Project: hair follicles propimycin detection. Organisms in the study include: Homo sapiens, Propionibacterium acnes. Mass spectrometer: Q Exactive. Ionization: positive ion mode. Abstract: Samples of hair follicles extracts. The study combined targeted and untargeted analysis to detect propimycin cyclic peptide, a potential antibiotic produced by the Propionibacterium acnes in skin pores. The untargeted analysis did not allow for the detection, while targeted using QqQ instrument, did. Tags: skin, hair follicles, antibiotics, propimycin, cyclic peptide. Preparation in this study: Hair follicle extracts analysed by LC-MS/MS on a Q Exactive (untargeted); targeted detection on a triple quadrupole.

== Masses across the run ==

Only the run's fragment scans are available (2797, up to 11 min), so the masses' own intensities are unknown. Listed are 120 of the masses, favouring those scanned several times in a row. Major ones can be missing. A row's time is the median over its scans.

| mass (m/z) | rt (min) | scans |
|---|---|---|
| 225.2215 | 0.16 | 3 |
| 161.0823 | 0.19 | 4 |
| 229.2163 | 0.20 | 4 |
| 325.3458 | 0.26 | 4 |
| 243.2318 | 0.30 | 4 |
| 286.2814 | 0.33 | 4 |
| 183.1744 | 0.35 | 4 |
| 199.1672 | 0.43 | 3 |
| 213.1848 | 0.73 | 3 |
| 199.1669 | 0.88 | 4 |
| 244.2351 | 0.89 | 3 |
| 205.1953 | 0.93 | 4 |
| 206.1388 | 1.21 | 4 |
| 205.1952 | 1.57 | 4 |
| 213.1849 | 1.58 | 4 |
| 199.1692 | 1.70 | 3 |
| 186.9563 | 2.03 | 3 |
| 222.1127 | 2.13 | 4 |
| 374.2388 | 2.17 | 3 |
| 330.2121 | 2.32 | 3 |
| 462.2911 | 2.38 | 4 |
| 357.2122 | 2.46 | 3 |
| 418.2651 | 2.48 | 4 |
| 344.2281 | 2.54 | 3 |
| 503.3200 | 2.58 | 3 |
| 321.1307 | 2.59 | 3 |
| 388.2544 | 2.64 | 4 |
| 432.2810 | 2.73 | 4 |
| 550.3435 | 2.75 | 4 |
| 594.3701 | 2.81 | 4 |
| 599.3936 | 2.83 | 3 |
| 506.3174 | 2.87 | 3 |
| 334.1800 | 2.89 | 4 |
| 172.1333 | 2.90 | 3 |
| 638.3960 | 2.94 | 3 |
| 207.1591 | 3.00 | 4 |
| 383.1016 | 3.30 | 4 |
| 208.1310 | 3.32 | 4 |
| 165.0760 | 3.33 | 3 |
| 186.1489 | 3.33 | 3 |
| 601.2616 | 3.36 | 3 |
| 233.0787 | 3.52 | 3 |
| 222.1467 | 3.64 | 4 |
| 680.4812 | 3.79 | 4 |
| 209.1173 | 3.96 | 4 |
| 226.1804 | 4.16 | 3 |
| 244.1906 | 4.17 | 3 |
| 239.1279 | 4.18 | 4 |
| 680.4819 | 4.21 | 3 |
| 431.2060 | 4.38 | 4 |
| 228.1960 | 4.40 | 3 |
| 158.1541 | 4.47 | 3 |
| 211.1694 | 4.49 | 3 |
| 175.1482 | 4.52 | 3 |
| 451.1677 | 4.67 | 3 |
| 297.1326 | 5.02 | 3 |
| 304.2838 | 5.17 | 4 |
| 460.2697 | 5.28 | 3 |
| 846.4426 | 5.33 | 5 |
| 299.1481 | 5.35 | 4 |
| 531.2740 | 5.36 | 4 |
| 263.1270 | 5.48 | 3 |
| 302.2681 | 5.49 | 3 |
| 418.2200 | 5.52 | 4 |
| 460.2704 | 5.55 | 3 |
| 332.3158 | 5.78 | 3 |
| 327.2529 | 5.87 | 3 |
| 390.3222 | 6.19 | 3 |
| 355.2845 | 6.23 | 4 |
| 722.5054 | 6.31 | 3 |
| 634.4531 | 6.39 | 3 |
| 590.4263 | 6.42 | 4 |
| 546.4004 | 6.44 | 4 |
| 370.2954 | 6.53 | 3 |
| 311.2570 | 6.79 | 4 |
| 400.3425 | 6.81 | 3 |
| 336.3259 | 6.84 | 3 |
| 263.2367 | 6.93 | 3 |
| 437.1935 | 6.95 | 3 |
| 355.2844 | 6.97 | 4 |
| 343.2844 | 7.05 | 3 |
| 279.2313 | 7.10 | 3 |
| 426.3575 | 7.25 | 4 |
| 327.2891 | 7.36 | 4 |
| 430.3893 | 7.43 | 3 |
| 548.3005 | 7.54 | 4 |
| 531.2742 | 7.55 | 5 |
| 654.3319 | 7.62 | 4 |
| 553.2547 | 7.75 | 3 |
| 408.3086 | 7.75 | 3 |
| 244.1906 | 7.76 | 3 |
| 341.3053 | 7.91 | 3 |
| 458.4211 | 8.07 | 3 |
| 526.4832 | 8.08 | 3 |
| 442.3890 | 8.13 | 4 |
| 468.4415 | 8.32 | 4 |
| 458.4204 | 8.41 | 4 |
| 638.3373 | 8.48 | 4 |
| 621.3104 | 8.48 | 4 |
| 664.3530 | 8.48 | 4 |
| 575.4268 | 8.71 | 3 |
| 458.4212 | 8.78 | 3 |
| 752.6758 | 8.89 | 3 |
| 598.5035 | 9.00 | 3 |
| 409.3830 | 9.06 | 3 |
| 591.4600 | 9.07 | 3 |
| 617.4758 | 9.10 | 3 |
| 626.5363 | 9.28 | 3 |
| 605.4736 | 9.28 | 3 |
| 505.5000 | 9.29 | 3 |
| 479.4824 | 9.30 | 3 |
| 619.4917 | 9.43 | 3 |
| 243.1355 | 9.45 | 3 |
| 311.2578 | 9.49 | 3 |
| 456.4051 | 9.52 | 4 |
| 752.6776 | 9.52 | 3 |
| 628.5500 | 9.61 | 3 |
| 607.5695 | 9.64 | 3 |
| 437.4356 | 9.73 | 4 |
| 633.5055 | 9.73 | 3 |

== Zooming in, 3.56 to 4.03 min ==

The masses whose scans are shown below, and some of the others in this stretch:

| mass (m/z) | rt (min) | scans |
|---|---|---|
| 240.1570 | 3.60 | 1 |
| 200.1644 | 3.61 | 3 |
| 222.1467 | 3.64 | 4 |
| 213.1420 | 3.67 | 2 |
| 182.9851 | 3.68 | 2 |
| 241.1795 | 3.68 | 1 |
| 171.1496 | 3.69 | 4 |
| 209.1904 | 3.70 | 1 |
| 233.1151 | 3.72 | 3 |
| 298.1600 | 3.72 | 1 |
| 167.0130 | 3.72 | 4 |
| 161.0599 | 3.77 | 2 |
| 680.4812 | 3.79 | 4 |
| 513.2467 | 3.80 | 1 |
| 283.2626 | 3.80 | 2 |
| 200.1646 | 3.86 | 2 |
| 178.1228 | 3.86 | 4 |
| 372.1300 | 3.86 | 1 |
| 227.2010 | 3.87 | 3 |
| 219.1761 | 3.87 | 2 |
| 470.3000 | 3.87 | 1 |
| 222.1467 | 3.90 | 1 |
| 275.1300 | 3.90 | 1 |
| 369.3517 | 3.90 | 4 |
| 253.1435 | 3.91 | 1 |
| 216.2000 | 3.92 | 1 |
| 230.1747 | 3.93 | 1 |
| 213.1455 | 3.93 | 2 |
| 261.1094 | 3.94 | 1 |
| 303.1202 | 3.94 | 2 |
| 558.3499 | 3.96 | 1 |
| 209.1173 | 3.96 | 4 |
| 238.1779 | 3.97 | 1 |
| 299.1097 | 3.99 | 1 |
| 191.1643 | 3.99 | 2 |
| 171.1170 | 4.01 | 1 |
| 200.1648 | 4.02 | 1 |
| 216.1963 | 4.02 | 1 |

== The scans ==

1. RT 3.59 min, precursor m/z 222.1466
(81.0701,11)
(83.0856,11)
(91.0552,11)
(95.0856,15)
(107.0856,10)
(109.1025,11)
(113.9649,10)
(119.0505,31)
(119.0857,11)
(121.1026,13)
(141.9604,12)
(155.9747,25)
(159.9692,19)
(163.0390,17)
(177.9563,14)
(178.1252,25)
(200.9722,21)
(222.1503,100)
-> Small ions: 95.0856 C7H11+, 83.0856 C6H11+, 81.0701 C6H9+.

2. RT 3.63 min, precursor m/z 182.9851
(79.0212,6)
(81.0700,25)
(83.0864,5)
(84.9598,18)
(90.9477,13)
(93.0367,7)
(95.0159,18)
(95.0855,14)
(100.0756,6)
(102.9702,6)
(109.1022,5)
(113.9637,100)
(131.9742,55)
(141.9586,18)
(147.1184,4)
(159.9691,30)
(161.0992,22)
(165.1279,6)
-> Likely inorganic or metal-containing ion. (p = 0.80)

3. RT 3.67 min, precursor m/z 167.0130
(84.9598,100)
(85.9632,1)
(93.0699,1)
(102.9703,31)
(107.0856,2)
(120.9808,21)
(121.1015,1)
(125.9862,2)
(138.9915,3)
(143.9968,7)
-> Likely inorganic or metal-containing ion. (p = 0.80)

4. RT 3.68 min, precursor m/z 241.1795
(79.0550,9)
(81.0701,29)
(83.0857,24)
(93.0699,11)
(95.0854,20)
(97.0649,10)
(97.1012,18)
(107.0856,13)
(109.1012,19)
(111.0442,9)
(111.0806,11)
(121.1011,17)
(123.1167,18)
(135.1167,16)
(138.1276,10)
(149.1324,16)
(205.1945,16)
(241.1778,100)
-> Small ions: 149.1324 C11H17+, 111.0806 C7H11O+, 111.0442 C6H7O2+, 109.1012 C8H13+, 107.0856 C8H11+, 97.1012 C7H13+, 97.0649 C6H9O+, 95.0854 C7H11+, 93.0699 C7H9+, 83.0857 C6H11+, 81.0701 C6H9+, 79.0550 C6H7+.

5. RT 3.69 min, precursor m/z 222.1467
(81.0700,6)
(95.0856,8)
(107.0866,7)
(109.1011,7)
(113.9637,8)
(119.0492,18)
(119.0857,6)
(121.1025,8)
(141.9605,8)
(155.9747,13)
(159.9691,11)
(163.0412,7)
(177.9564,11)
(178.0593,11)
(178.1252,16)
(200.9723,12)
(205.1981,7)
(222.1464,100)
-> The ion is C11H21NNaO2+. This ion alone may not settle the call.

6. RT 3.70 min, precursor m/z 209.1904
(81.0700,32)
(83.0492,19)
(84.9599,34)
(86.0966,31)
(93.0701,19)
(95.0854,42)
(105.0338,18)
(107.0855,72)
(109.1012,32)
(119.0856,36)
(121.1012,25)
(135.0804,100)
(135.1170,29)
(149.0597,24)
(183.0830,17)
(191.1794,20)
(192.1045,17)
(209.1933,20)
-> Neutral losses: H2O to 191.1794. Small ions: 109.1012 C8H13+, 107.0855 C8H11+, 95.0854 C7H11+, 93.0701 C7H9+, 83.0492 C5H7O+, 81.0700 C6H9+.

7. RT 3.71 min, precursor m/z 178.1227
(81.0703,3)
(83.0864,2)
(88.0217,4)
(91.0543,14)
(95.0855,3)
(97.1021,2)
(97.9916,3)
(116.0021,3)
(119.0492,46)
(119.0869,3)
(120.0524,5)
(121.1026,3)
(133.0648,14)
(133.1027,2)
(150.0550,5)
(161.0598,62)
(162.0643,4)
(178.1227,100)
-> The ion is C11H16NO+. (p = 1.00).
Annotated peaks:
  81.0703 = C6H9+
  91.0543 = C7H7+
  95.0855 = C7H11+
  119.0492 = C8H7O+
  133.0648 = C9H9O+
  178.1227 = C11H16NO+ (precursor)

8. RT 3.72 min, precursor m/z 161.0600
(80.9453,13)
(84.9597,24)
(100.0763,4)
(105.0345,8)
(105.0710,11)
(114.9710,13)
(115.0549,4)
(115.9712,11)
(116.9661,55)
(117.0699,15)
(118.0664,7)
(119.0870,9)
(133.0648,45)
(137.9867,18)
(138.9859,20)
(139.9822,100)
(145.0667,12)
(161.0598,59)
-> Neutral losses: CO to 133.0648, CO2 to 117.0699. Small ions: 117.0699 C9H9+.

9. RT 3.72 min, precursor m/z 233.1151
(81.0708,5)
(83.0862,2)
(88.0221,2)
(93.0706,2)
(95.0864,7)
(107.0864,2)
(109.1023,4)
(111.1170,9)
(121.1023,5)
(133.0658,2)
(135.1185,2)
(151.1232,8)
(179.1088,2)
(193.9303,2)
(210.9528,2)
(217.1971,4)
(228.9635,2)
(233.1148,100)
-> Small ions: 151.1232 C9H15N2+, 111.1170 C8H15+, 107.0864 C8H11+, 95.0864 C7H11+, 93.0706 C7H9+, 83.0862 C6H11+, 81.0708 C6H9+.

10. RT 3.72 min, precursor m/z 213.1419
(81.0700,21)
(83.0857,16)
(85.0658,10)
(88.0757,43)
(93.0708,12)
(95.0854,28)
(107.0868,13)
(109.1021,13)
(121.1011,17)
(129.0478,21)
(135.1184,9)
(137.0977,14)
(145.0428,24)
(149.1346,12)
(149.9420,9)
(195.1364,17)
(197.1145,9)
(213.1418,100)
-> Small ions: 95.0854 C7H11+, 93.0708 C7H9+, 83.0857 C6H11+, 81.0700 C6H9+.

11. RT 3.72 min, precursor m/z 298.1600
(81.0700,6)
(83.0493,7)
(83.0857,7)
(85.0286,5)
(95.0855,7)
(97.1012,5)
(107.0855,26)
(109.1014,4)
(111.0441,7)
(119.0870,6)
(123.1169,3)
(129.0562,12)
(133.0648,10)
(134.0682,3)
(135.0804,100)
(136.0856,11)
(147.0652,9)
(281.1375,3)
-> Small ions: 111.0441 C6H7O2+, 107.0855 C8H11+, 97.1012 C7H13+, 95.0855 C7H11+, 85.0286 C4H5O2+, 83.0857 C6H11+, 83.0493 C5H7O+, 81.0700 C6H9+.

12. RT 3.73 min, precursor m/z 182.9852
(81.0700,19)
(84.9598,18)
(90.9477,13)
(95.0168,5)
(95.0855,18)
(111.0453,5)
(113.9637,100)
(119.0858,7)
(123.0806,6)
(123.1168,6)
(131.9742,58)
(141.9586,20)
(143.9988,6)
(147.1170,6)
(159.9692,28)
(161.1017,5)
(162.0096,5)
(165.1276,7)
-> Likely inorganic or metal-containing ion. (p = 0.80)

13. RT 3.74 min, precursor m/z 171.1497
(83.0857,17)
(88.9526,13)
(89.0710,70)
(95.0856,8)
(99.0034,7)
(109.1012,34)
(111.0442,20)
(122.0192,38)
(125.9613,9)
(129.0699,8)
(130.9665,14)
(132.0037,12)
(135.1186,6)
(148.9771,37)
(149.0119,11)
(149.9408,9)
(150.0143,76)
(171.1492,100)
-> Best ion formula, uncertain: C9H19N2O+. This spectrum alone may not be enough to confirm it.

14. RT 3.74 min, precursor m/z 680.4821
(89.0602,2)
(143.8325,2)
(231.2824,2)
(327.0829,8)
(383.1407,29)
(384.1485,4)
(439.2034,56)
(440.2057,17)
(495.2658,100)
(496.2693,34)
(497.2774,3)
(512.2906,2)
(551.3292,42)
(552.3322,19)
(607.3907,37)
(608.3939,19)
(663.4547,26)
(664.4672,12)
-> [M+NH4]+ of C42H63O4P, probably Tris(2,4-di-tert-butylphenyl)phosphate, CC(C)(C)c1ccc(OP(=O)(Oc2ccc(C(C)(C)C)cc2C(C)(C)C)Oc2ccc(C(C)(C)C)cc2C(C)(C)C)c(C(C)(C)C)c1. (p = 0.85). Class: Organic phosphoric acids and derivatives.
Annotated peaks:
  383.1407 = C22H24O4P+
  439.2034 = C26H32O4P+
  495.2658 = C30H40O4P+
  551.3292 = C34H48O4P+
  607.3907 = C38H56O4P+
  663.4547 = C42H64O4P+
Possible structures for C42H63O4P [M+NH4]+ (probability):
  Tris(2,4-di-tert-butylphenyl)phosphate, CC(C)(C)c1ccc(OP(=O)(Oc2ccc(C(C)(C)C)cc2C(C)(C)C)Oc2ccc(C(C)(C)C)cc2C(C)(C)C)c(C(C)(C)C)c1 0.85
  something else 0.15

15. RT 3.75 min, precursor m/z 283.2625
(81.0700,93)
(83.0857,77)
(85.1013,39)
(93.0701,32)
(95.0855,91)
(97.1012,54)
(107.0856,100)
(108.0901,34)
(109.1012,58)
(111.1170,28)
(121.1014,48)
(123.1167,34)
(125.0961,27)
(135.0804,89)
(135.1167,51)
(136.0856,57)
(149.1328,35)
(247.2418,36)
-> Likely formula C18H34O2 ([M+H]+, ion C18H35O2+). (p = 0.76).
Annotated peaks:
  81.0700 = C6H9+
  83.0857 = C6H11+
  85.1013 = C6H13+
  93.0701 = C7H9+
  95.0855 = C7H11+
  97.1012 = C7H13+
  107.0856 = C8H11+
  109.1012 = C8H13+
  111.1170 = C8H15+
  125.0961 = C8H13O+
  149.1328 = C11H17+
  247.2418 = C18H31+

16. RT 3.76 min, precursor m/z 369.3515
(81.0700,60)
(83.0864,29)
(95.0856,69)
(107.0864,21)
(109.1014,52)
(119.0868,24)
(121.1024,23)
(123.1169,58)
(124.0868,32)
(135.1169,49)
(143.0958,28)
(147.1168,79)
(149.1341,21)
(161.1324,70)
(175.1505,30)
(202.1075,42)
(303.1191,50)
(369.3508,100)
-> Small ions: 161.1324 C12H17+, 147.1168 C11H15+, 124.0868 C6H10N3+, 109.1014 C8H13+, 107.0864 C8H11+, 95.0856 C7H11+, 83.0864 C6H11+, 81.0700 C6H9+.

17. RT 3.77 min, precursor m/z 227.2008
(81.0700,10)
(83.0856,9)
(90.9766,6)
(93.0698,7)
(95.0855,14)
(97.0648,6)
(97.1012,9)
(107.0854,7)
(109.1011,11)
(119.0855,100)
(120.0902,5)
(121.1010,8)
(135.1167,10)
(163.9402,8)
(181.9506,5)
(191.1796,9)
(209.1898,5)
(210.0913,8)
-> Likely formula C14H26O2 ([M+H]+, ion C14H27O2+). This scan alone may not settle the call. (p = 0.76).
Annotated peaks:
  81.0700 = C6H9+
  83.0856 = C6H11+
  93.0698 = C7H9+
  95.0855 = C7H11+
  97.0648 = C6H9O+
  97.1012 = C7H13+
  107.0854 = C8H11+
  109.1011 = C8H13+
  119.0855 = C9H11+
  191.1796 = C14H23+
  209.1898 = C14H25O+

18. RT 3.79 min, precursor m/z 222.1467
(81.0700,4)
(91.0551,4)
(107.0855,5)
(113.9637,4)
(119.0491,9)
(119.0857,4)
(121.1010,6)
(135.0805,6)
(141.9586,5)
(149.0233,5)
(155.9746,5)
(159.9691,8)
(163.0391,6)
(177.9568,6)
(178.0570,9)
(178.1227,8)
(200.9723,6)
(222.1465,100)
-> The ion is C11H21NNaO2+. This ion alone may not settle the call.

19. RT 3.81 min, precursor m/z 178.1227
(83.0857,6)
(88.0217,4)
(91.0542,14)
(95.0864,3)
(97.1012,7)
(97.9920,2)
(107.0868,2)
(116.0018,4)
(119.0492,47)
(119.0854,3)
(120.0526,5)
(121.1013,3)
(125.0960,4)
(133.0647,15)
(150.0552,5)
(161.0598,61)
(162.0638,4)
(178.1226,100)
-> The ion is C11H16NO+. (p = 1.00).
Annotated peaks:
  83.0857 = C6H11+
  91.0542 = C7H7+
  95.0864 = C7H11+
  97.1012 = C7H13+
  119.0492 = C8H7O+
  119.0854 = C9H11+
  125.0960 = C8H13O+
  133.0647 = C9H9O+
  178.1226 = C11H16NO+ (precursor)

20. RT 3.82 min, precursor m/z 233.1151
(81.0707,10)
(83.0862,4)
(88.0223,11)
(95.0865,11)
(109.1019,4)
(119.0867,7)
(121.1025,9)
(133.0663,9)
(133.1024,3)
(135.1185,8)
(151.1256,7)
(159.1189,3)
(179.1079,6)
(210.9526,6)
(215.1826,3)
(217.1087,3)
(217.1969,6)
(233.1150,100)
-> Best ion formula, uncertain: C12H18NaO3+.

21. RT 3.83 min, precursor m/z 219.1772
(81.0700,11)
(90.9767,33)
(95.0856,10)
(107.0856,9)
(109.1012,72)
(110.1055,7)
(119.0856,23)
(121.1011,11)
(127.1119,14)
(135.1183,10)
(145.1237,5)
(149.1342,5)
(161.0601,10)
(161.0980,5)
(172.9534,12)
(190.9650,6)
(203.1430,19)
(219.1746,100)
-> The ion is C15H23O+. (p = 0.92).
Annotated peaks:
  81.0700 = C6H9+
  95.0856 = C7H11+
  107.0856 = C8H11+
  109.1012 = C8H13+
  119.0856 = C9H11+
  127.1119 = C8H15O+
  203.1430 = C14H19O+
  219.1746 = C15H23O+ (precursor)

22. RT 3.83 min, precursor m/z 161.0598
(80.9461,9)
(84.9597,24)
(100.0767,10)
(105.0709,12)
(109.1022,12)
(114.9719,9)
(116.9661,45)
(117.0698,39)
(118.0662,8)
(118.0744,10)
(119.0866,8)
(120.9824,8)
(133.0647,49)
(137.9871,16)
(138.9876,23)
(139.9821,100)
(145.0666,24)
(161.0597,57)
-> Best ion formula, uncertain: C10H9O2+. This spectrum alone may not be enough to confirm it. Much of the strong signal is not assigned to this ion.

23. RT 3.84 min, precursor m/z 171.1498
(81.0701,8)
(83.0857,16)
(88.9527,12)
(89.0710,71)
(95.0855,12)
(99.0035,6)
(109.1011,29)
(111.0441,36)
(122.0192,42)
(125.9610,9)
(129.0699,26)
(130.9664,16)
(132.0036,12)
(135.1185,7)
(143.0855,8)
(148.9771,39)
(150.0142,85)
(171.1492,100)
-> Best ion formula, uncertain: C9H19N2O+. This spectrum alone may not be enough to confirm it. Much of the strong signal is not assigned to this ion.

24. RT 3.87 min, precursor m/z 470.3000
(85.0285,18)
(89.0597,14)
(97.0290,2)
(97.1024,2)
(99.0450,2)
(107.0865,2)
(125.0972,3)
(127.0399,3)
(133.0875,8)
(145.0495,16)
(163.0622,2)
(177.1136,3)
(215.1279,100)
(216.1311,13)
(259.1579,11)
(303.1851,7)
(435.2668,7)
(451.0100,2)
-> Small ions: 89.0597 C4H9O2+, 85.0285 C4H5O2+.

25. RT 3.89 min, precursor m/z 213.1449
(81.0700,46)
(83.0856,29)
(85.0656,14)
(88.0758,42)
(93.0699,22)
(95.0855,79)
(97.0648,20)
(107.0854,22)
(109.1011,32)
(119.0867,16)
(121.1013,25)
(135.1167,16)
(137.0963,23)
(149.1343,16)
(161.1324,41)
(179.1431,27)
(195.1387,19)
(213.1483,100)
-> Unknown.

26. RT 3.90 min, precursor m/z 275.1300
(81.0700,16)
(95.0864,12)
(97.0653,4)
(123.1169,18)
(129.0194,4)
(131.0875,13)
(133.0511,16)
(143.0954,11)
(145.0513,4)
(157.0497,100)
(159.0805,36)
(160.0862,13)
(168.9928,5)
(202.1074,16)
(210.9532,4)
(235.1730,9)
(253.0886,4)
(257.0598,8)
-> Small ions: 95.0864 C7H11+, 81.0700 C6H9+.

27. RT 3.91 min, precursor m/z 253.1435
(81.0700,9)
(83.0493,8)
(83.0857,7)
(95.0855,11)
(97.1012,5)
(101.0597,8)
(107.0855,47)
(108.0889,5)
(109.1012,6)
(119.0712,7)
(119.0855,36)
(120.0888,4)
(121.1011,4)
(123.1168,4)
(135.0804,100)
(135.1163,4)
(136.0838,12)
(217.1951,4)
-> Likely formula C14H20O4 ([M+H]+, ion C14H21O4+). (p = 0.91).
Annotated peaks:
  81.0700 = C6H9+
  83.0493 = C5H7O+
  83.0857 = C6H11+
  95.0855 = C7H11+
  97.1012 = C7H13+
  101.0597 = C5H9O2+
  107.0855 = C8H11+
  109.1012 = C8H13+
  119.0712 = C5H11O3+
  119.0855 = C9H11+
  135.0804 = C9H11O+
Possible structures for C14H20O4 [M+H]+ (probability):
  Cc1ccc(C2OCC(CO)(CO)CO2)cc1C 0.26
  something else 0.74

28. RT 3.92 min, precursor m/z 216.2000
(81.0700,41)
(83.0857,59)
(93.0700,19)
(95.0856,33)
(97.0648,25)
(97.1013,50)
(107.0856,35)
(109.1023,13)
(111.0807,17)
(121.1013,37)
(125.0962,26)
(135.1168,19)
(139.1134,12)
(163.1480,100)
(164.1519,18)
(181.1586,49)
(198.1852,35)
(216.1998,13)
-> Not annotated.

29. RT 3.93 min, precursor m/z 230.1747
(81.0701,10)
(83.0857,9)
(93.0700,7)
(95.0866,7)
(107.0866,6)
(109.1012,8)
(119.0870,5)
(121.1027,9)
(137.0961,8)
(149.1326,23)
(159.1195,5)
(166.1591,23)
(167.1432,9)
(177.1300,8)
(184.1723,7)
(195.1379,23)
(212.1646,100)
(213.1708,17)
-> Likely formula C12H23NO3 ([M+H]+, ion C12H24NO3+). (p = 0.96).
Annotated peaks:
  81.0701 = C6H9+
  83.0857 = C6H11+
  93.0700 = C7H9+
  109.1012 = C8H13+
  137.0961 = C9H13O+
  149.1326 = C11H17+
  166.1591 = C11H20N+
  167.1432 = C11H19O+
  195.1379 = C12H19O2+
  212.1646 = C12H22NO2+
Possible structures for C12H23NO3 [M+H]+ (probability):
  12-amino-12-oxododecanoic acid, NC(=O)CCCCCCCCCCC(=O)O (in silico) 0.21
  something else 0.79

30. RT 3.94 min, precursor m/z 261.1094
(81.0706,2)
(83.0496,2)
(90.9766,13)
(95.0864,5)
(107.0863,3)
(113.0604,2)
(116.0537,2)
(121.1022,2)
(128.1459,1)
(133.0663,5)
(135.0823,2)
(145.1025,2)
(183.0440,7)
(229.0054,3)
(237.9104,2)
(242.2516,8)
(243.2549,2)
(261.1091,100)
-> Best ion formula, uncertain: C13H18NaO4+. This ion alone may not settle the call.

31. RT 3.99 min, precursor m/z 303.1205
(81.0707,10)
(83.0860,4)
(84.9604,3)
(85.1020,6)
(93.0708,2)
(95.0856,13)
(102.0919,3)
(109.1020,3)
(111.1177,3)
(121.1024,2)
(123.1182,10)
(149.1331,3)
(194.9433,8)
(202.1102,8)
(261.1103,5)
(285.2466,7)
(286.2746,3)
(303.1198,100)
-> Best ion formula, uncertain: C15H20NaO5+. This scan alone may not settle the call.

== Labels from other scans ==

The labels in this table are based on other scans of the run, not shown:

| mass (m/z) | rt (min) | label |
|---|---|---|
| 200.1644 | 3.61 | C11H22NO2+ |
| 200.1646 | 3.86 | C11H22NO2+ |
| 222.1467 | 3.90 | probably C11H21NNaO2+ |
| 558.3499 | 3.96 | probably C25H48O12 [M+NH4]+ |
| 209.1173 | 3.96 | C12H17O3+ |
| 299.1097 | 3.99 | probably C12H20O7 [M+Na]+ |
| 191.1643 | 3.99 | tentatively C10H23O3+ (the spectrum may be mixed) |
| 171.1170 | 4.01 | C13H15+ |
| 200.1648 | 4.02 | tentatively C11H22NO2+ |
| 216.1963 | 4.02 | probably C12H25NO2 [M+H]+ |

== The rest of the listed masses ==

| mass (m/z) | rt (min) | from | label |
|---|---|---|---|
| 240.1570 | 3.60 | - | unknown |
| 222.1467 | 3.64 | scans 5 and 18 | probably C11H21NNaO2+ |
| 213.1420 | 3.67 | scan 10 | unknown |
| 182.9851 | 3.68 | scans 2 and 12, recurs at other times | probably an inorganic or metal-containing ion (perhaps background, or a peak's tail) |
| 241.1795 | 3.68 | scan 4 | unknown |
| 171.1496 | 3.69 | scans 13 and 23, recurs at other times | tentatively C9H19N2O+ (perhaps background, or a peak's tail) |
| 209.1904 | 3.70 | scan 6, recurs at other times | unknown (perhaps background, or a peak's tail) |
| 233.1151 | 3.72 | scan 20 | tentatively C12H18NaO3+ |
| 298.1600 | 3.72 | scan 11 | unknown |
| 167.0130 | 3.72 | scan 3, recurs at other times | probably an inorganic or metal-containing ion (perhaps background, or a peak's tail) |
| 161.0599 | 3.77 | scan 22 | tentatively C10H9O2+ (the spectrum may be mixed) |
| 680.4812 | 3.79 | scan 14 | likely Tris(2,4-di-tert-butylphenyl)phosphate, C42H63O4P [M+NH4]+, usually a lab contaminant |
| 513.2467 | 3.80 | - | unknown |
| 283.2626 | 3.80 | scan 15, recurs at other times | probably C18H34O2 [M+H]+ (perhaps background, or a peak's tail) |
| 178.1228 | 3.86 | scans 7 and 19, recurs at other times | C11H16NO+ (perhaps background, or a peak's tail) |
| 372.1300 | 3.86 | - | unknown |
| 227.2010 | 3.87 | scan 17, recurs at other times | probably C14H26O2 [M+H]+ (perhaps background, or a peak's tail) |
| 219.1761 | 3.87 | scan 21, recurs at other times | C15H23O+ (perhaps background, or a peak's tail) |
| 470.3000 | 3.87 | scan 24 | unknown |
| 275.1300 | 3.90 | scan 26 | unknown |
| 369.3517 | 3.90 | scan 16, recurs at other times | unknown (perhaps background, or a peak's tail) |
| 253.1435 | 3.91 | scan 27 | probably C14H20O4 [M+H]+ |
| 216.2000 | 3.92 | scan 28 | unknown |
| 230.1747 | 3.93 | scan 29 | probably C12H23NO3 [M+H]+ |
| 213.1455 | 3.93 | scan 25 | unknown |
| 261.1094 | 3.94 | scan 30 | tentatively C13H18NaO4+ |
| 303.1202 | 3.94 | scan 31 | tentatively C15H20NaO5+ |
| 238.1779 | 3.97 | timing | probably [M+Na]+ of the molecule that gives 216.1963 (C12H25NO2) |

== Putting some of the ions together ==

- At 4.02 min, 2 masses probably come from one molecule, C12H25NO2: 216.1963 [M+H]+ and 238.1779 [M+Na]+.